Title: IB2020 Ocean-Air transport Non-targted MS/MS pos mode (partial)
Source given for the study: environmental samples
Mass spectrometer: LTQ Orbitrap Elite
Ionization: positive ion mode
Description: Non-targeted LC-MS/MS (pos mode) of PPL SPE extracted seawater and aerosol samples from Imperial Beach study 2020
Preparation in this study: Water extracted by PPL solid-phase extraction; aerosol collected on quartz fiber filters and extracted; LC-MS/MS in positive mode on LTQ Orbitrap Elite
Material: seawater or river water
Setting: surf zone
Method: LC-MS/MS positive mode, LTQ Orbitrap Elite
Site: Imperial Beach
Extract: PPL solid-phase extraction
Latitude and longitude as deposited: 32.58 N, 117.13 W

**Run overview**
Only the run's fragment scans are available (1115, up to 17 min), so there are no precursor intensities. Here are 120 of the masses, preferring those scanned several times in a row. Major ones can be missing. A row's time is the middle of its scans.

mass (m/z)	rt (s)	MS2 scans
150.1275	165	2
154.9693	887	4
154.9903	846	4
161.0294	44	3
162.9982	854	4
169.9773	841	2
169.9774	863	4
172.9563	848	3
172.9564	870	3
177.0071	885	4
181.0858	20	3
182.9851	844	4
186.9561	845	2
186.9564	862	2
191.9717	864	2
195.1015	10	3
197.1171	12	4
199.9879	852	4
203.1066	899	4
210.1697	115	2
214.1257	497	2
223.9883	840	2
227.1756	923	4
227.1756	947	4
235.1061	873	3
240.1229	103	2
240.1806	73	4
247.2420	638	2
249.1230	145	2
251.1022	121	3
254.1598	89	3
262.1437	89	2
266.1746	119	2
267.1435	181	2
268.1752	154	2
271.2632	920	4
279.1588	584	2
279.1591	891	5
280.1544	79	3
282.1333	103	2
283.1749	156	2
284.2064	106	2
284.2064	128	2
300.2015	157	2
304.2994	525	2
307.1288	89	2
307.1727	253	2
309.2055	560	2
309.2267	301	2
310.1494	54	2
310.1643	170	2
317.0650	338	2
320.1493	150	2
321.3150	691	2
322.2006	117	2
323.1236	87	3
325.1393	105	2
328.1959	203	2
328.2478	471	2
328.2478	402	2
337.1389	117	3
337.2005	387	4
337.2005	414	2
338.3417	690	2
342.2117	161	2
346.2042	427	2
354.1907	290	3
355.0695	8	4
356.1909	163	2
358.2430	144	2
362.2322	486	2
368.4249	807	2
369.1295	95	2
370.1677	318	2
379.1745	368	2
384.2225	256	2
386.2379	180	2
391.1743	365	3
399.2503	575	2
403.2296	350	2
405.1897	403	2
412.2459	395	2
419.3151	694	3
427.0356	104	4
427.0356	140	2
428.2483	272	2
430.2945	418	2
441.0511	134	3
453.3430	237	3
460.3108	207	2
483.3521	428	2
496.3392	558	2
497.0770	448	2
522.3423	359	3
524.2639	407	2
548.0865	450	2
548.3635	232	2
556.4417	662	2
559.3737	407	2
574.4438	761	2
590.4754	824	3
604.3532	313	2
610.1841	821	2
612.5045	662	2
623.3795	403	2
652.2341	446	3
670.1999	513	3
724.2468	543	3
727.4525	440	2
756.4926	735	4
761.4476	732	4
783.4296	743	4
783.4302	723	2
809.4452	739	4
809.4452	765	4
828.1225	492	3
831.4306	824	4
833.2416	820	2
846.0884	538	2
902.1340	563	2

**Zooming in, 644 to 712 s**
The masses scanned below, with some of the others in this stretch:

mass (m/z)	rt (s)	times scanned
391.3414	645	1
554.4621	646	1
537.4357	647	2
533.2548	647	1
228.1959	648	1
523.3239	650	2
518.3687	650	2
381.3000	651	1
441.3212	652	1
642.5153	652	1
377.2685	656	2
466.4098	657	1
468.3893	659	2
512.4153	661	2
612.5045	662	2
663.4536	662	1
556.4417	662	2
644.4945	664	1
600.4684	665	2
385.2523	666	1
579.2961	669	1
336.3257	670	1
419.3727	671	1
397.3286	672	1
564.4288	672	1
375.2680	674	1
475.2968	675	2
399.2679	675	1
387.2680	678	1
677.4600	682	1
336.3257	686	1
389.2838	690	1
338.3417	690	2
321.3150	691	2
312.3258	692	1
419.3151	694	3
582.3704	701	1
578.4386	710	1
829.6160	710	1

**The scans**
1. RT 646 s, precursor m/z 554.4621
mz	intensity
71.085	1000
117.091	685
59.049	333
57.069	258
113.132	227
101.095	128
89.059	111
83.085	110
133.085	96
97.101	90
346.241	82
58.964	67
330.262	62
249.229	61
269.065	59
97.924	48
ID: C29H64NO8+; most likely C29H60O8 as [M+NH4]+. No structure assigned.
Possible structures for C29H60O8 [M+NH4]+ (probability):
  CCCCCCCCOCC(C)OCC(C)OCC(C)OCC(C)OCC(C)OCC(C)OCC(C)O (in silico) 14%
  CCCCC(CC)COCC(C)OCC(C)OCC(C)OCC(C)OCC(C)OCC(C)OCC(C)O (in silico) 6%
  not listed 80%
Fragment ions:
  57.069 C4H9+
  59.049 C3H7O+
  71.085 C5H11+
  83.085 C6H11+
  97.101 C7H13+
  101.095 C6H13O+
  113.132 C8H17+
  117.091 C6H13O2+

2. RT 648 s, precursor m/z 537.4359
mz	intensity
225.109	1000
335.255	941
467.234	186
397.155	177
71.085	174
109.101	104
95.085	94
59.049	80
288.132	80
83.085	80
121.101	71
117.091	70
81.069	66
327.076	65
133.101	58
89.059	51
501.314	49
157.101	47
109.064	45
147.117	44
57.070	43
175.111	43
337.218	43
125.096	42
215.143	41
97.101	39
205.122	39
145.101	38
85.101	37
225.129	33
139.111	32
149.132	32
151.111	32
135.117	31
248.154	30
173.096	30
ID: Ion formula probably C29H61O8+. A better scan would help confirm this.

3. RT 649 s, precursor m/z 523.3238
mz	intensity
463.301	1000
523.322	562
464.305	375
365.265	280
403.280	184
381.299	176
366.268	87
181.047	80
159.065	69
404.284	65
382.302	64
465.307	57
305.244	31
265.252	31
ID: Tentatively 2,3-diacetyloxypropyl 12-acetyloxyoctadecanoate, CCCCCCC(CCCCCCCCCCC(=O)OCC(COC(C)=O)OC(C)=O)OC(C)=O or a related isomer (C27H48O8, [M+Na]+).
Possible structures for C27H48O8 [M+Na]+ (probability):
  2,3-diacetyloxypropyl 12-acetyloxyoctadecanoate, CCCCCCC(CCCCCCCCCCC(=O)OCC(COC(C)=O)OC(C)=O)OC(C)=O 37%
  1,3-diacetyloxypropan-2-yl 12-acetyloxyoctadecanoate, CCCCCCC(CCCCCCCCCCC(=O)OC(COC(C)=O)COC(C)=O)OC(C)=O 7%
  CCCCCCCC(CCCCCCCCCC(=O)OCC(COC(C)=O)OC(C)=O)OC(C)=O 6%
  2,3-diacetyloxypropyl 3-acetyloxyoctadecanoate, CCCCCCCCCCCCCCCC(CC(=O)OCC(COC(C)=O)OC(C)=O)OC(C)=O 3%
  not listed 47%
Fragment ions:
  159.065 C7H11O4+
  181.047 C7H10NaO4+
  365.265 C20H38NaO4+ (loss of C7H10O4)
  381.299 C23H41O4+ (loss of C4H7NaO4)
  403.280 C23H40NaO4+ (loss of C4H8O4)
  463.301 C25H44NaO6+ (loss of C2H4O2)
  523.322 C27H48NaO8+ (precursor)

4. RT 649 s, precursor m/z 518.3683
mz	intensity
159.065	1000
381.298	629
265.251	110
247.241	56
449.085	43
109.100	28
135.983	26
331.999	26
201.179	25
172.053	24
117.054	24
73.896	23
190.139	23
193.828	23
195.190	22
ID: Elutes with scan 3, and together they fit one molecule, C27H48O8, as [M+Na]+ there and [M+NH4]+ here. The ion is then C27H52NO8+.
Possible structures for C27H48O8 [M+NH4]+ (probability):
  2,3-diacetyloxypropyl 12-acetyloxyoctadecanoate, CCCCCCC(CCCCCCCCCCC(=O)OCC(COC(C)=O)OC(C)=O)OC(C)=O 45%
  1,3-diacetyloxypropan-2-yl 12-acetyloxyoctadecanoate, CCCCCCC(CCCCCCCCCCC(=O)OC(COC(C)=O)COC(C)=O)OC(C)=O 7%
  CCCCCCCC(CCCCCCCCCC(=O)OCC(COC(C)=O)OC(C)=O)OC(C)=O 6%
  2,3-diacetyloxypropyl 9-acetyloxyoctadecanoate, CCCCCCCCCC(CCCCCCCC(=O)OCC(COC(C)=O)OC(C)=O)OC(C)=O 4%
  1,3-diacetyloxypropan-2-yl 10-acetyloxyoctadecanoate, CCCCCCCCC(CCCCCCCCC(=O)OC(COC(C)=O)COC(C)=O)OC(C)=O 3%
  not listed 35%
Fragment ions:
  159.065 C7H11O4+
  247.241 C18H31+
  265.251 C18H33O+
  381.298 C23H41O4+ (loss of C4H11NO4)

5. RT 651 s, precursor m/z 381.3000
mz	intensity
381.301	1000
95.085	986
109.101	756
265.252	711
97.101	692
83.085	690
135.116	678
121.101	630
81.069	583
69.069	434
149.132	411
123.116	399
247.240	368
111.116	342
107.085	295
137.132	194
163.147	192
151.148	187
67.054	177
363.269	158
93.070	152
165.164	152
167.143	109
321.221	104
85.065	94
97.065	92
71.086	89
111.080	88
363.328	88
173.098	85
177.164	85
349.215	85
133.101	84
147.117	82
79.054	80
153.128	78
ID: Composition C23H41O4+; not identified further.
Fragment ions:
  67.054 C5H7+
  69.069 C5H9+
  71.086 C5H11+
  79.054 C6H7+
  81.069 C6H9+
  83.085 C6H11+
  85.065 C5H9O+
  93.070 C7H9+
  95.085 C7H11+
  97.065 C6H9O+
  97.101 C7H13+
  107.085 C8H11+
  109.101 C8H13+
  111.080 C7H11O+
  111.116 C8H15+
  121.101 C9H13+
  123.116 C9H15+
  133.101 C10H13+
  135.116 C10H15+
  137.132 C10H17+
  147.117 C11H15+
  149.132 C11H17+
  151.148 C11H19+
  163.147 C12H19+
  165.164 C12H21+
  167.143 C11H19O+
  247.240 C18H31+ (loss of C5H10O4)
  265.252 C18H33O+ (loss of C5H8O3)
  381.301 C23H41O4+ (precursor)

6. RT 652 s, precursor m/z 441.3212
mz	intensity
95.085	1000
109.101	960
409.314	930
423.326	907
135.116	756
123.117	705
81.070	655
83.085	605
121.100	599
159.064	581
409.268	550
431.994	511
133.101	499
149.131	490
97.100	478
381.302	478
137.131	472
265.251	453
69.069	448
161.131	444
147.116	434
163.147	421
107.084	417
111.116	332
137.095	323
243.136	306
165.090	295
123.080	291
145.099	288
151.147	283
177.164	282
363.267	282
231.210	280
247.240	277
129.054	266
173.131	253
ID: Ion formula probably C25H45O6+.
Fragment ions:
  69.069 C5H9+
  81.070 C6H9+
  83.085 C6H11+
  95.085 C7H11+
  97.100 C7H13+
  107.084 C8H11+
  109.101 C8H13+
  111.116 C8H15+
  121.100 C9H13+
  123.080 C8H11O+
  123.117 C9H15+
  129.054 C6H9O3+
  133.101 C10H13+
  135.116 C10H15+
  137.095 C9H13O+
  137.131 C10H17+
  147.116 C11H15+
  149.131 C11H17+
  151.147 C11H19+
  159.064 C7H11O4+
  161.131 C12H17+
  163.147 C12H19+
  165.090 C10H13O2+
  173.131 C13H17+
  177.164 C13H21+
  231.210 C17H27+
  265.251 C18H33O+ (loss of C7H12O5)

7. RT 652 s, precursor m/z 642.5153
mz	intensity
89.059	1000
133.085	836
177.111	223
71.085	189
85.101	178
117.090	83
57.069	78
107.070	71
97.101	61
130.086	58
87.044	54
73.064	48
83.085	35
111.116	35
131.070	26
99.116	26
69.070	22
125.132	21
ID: Composition C33H72NO10+; not identified further. Likely class: Organooxygen compounds.
Fragment ions:
  57.069 C4H9+
  71.085 C5H11+
  73.064 C4H9O+
  85.101 C6H13+
  87.044 C4H7O2+
  89.059 C4H9O2+
  97.101 C7H13+
  107.070 C4H11O3+
  117.090 C6H13O2+
  133.085 C6H13O3+
  177.111 C8H17O4+

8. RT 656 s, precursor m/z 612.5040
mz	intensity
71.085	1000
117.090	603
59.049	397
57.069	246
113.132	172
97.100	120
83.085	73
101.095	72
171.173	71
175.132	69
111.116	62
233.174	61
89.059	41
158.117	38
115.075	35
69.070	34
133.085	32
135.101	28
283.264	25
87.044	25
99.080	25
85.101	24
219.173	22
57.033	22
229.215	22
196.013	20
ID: C32H70NO9+; most likely C32H66O9 as [M+NH4]+. No structure assigned. Likely class: Organooxygen compounds.
Possible structures for C32H66O9 [M+NH4]+ (probability):
  CCCCCCCCOCC(C)OCC(C)OCC(C)OCC(C)OCC(C)OCC(C)OCC(C)OCC(C)O (in silico) 11%
  CCCCC(CC)COCC(C)OCC(C)OCC(C)OCC(C)OCC(C)OCC(C)OCC(C)OCC(C)O (in silico) 5%
  not listed 84%
Fragment ions:
  57.069 C4H9+
  59.049 C3H7O+
  71.085 C5H11+
  83.085 C6H11+
  97.100 C7H13+
  101.095 C6H13O+
  111.116 C8H15+
  113.132 C8H17+
  117.090 C6H13O2+
  171.173 C11H23O+
  175.132 C9H19O3+
  233.174 C12H25O4+

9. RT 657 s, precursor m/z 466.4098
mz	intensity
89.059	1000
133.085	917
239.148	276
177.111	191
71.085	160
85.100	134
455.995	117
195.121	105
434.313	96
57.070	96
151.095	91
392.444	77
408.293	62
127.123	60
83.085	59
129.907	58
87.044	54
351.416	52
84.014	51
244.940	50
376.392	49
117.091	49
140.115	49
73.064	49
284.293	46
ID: C25H56NO6+; most likely C25H52O6 as [M+NH4]+. No structure assigned.
Possible structures for C25H52O6 [M+NH4]+ (probability):
  CCCCCCCCCCCCCCCOCCOCCOCCOCCOCCO 53%
  not listed 47%
Fragment ions:
  57.070 C4H9+
  71.085 C5H11+
  73.064 C4H9O+
  83.085 C6H11+
  85.100 C6H13+
  87.044 C4H7O2+
  117.091 C6H13O2+
  195.121 C8H19O5+
  239.148 C10H23O6+

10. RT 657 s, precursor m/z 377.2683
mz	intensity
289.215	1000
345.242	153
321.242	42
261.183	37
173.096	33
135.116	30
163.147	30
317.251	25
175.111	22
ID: C23H37O4+; most likely C23H36O4 as [M+H]+. No structure assigned.
Fragment ions:
  289.215 C19H29O2+ (loss of C4H8O2)
  345.242 C22H33O3+ (loss of CH4O)

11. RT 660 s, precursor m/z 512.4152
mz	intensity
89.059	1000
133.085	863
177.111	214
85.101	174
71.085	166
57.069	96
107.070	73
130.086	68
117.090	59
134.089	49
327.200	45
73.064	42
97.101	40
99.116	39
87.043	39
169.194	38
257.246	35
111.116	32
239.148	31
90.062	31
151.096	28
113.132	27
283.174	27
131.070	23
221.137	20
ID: Composition C26H58NO8+; not identified further.
Fragment ions:
  57.069 C4H9+
  71.085 C5H11+
  73.064 C4H9O+
  85.101 C6H13+
  89.059 C4H9O2+
  107.070 C4H11O3+
  117.090 C6H13O2+
  133.085 C6H13O3+
  177.111 C8H17O4+
  327.200 C14H31O8+ (loss of C12H27N)

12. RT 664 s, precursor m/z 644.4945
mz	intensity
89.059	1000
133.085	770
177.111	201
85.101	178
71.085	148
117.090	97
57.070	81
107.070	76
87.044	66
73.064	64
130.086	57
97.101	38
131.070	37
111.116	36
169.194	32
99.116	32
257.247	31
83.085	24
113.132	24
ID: Tentatively CCCCCCCCCCCCOCCOCCOCCOCCOCCOCCOCCOCCOCCOCCO or a related isomer (C32H66O11, [M+NH4]+).
Fragment ions:
  57.070 C4H9+
  71.085 C5H11+
  73.064 C4H9O+
  85.101 C6H13+
  87.044 C4H7O2+
  89.059 C4H9O2+
  107.070 C4H11O3+
  117.090 C6H13O2+
  133.085 C6H13O3+
  177.111 C8H17O4+

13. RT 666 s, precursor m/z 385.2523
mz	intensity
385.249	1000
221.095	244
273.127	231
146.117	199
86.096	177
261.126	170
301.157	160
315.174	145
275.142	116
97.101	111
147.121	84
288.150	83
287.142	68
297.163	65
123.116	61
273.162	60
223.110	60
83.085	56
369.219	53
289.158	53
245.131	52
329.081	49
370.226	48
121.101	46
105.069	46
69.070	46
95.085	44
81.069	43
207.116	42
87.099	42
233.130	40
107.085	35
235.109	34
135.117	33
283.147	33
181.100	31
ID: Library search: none. No formula scored well. Low-mass fragments fit 146.117 C7H16NO2+, 135.117 C10H15+, 123.116 C9H15+, 121.101 C9H13+, 107.085 C8H11+, 105.069 C8H9+, 97.101 C7H13+, 95.085 C7H11+, 86.096 C5H12N+, 83.085 C6H11+, 81.069 C6H9+, 69.070 C5H9+. Commonly read as 86.096 (leucine or isoleucine immonium), though other structures fit.

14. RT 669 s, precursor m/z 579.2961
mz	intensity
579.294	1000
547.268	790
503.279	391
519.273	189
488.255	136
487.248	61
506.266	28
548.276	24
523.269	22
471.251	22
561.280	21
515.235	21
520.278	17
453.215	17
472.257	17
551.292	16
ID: Ion formula probably C35H39N4O4+.
Possible structures for C35H38N4O4 [M+H]+ (probability):
  C=Cc1c2[nH]c(c1C)C=C1NC(=C3c4[nH]c(c(C)c4C(=O)C3C(=O)OC)C=c3[nH]c(c(C)c3CC)=C2)C(CCC=O)C1C 19%
  C=Cc1c2[nH]c(c1C)C=C1NC(=C3c4[nH]c(c(C)c4C(=O)C3C(=O)OC)C=c3[nH]c(c(C=O)c3CC)=C2)C(CCC)C1C 13%
  C=Cc1c(C)c2cc3nc(cc4nc(cc5[nH]c(cc1[nH]2)c(C)c5CC)C(C)=C4CCC(=O)OC)C(CCC(=O)O)=C3C 5%
  CCc1c(C)c2cc3[nH]c(cc4nc(c5c6nc(cc1[nH]2)C(C)=C6CC5)C(CCC(=O)OC)C4C)c(C)c3C=CC(=O)O 3%
  not listed 60%
Fragment ions:
  487.248 C32H31N4O+ (loss of C3H8O3)
  503.279 C33H35N4O+ (loss of C2H4O3)
  519.273 C33H35N4O2+ (loss of C2H4O2)
  547.268 C34H35N4O3+ (loss of CH4O)
  579.294 C35H39N4O4+ (precursor)

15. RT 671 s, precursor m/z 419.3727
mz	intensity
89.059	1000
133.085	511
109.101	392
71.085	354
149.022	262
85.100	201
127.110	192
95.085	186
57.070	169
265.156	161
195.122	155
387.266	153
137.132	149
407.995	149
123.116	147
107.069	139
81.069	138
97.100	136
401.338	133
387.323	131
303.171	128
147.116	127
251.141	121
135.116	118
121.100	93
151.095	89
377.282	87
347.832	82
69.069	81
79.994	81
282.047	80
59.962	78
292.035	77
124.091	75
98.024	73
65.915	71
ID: Ion formula probably C24H51O5+.
Possible structures for C24H50O5 [M+H]+ (probability):
  2-[2-[2-(2-hexadecoxyethoxy)ethoxy]ethoxy]ethanol, CCCCCCCCCCCCCCCCOCCOCCOCCOCCO 39%
  not listed 61%
Fragment ions:
  57.070 C4H9+
  69.069 C5H9+
  71.085 C5H11+
  81.069 C6H9+
  85.100 C6H13+
  95.085 C7H11+
  97.100 C7H13+
  107.069 C4H11O3+
  109.101 C8H13+
  121.100 C9H13+
  123.116 C9H15+
  127.110 C8H15O+
  135.116 C10H15+
  137.132 C10H17+
  147.116 C11H15+
  151.095 C6H15O4+
  195.122 C8H19O5+

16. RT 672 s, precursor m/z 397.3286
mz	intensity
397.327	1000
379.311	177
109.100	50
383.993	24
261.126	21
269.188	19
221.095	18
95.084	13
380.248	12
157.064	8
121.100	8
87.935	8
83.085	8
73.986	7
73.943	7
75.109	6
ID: Composition C22H46NaO4+; not identified further. This ion alone may not settle the call.

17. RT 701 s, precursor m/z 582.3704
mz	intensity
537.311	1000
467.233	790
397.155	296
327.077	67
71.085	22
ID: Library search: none. Formula candidates: C35H53NO4P+ 0.31. Losses from the precursor: C2H7N to 537.311.

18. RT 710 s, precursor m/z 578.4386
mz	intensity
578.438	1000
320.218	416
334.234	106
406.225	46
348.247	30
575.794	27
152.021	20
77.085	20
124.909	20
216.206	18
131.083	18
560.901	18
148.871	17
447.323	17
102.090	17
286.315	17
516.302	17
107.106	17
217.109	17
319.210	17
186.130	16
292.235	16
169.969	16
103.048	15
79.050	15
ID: Ion formula probably C32H61NNaO6+.
Fragment ions:
  102.090 C5H12NO+
  320.218 C17H31NNaO3+
  334.234 C18H33NNaO3+
  578.438 C32H61NNaO6+ (precursor)

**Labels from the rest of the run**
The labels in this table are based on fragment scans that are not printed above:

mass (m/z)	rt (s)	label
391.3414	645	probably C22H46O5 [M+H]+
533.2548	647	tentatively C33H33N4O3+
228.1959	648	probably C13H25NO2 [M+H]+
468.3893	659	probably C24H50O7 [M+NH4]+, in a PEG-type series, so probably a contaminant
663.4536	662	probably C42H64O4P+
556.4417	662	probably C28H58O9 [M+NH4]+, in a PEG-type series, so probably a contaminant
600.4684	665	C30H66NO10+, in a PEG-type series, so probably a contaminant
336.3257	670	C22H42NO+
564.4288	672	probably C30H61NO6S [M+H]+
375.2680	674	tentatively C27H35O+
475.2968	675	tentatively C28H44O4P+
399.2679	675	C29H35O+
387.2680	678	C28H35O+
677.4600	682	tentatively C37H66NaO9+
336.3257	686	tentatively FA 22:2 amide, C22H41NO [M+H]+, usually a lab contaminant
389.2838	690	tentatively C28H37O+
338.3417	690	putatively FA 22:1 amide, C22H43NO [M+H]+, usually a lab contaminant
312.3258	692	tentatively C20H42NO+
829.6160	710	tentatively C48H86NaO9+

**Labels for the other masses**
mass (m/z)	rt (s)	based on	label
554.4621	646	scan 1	probably C29H60O8 [M+NH4]+
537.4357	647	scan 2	tentatively C29H61O8+
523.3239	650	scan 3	tentatively 2,3-diacetyloxypropyl 12-acetyloxyoctadecanoate or an isomer, C27H48O8 [M+Na]+
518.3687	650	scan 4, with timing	probably [M+NH4]+ of the molecule that gives 523.3239 (C27H48O8)
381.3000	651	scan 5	C23H41O4+
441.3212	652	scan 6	tentatively C25H45O6+
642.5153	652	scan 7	C33H72NO10+
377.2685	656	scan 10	probably C23H36O4 [M+H]+
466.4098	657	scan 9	probably C25H52O6 [M+NH4]+
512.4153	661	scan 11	C26H58NO8+, in a PEG-type series, so probably a contaminant
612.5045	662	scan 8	probably C32H66O9 [M+NH4]+
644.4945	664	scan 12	tentatively CCCCCCCCCCCCOCCOCCOCCOCCOCCOCCOCCOCCOCCOCCO or an isomer, C32H66O11 [M+NH4]+, usually a lab contaminant
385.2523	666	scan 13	no label
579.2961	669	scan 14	tentatively C35H39N4O4+
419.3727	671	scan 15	tentatively C24H51O5+
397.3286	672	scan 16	probably C22H46NaO4+
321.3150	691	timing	probably [M+H-NH3]+ of the molecule that gives 338.3417 (putatively FA 22:1 amide), usually a lab contaminant
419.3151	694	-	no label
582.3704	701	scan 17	no label
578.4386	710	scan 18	tentatively C32H61NNaO6+

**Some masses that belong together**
- At 650 s, 2 masses probably come from one molecule, tentatively 2,3-diacetyloxypropyl 12-acetyloxyoctadecanoate or an isomer (C27H48O8): 523.3239 [M+Na]+ and 518.3687 [M+NH4]+.
- At 690 s, 2 masses probably come from one molecule, putatively FA 22:1 amide (C22H43NO), usually a lab contaminant: 338.3417 [M+H]+ and 321.3150 [M+H-NH3]+.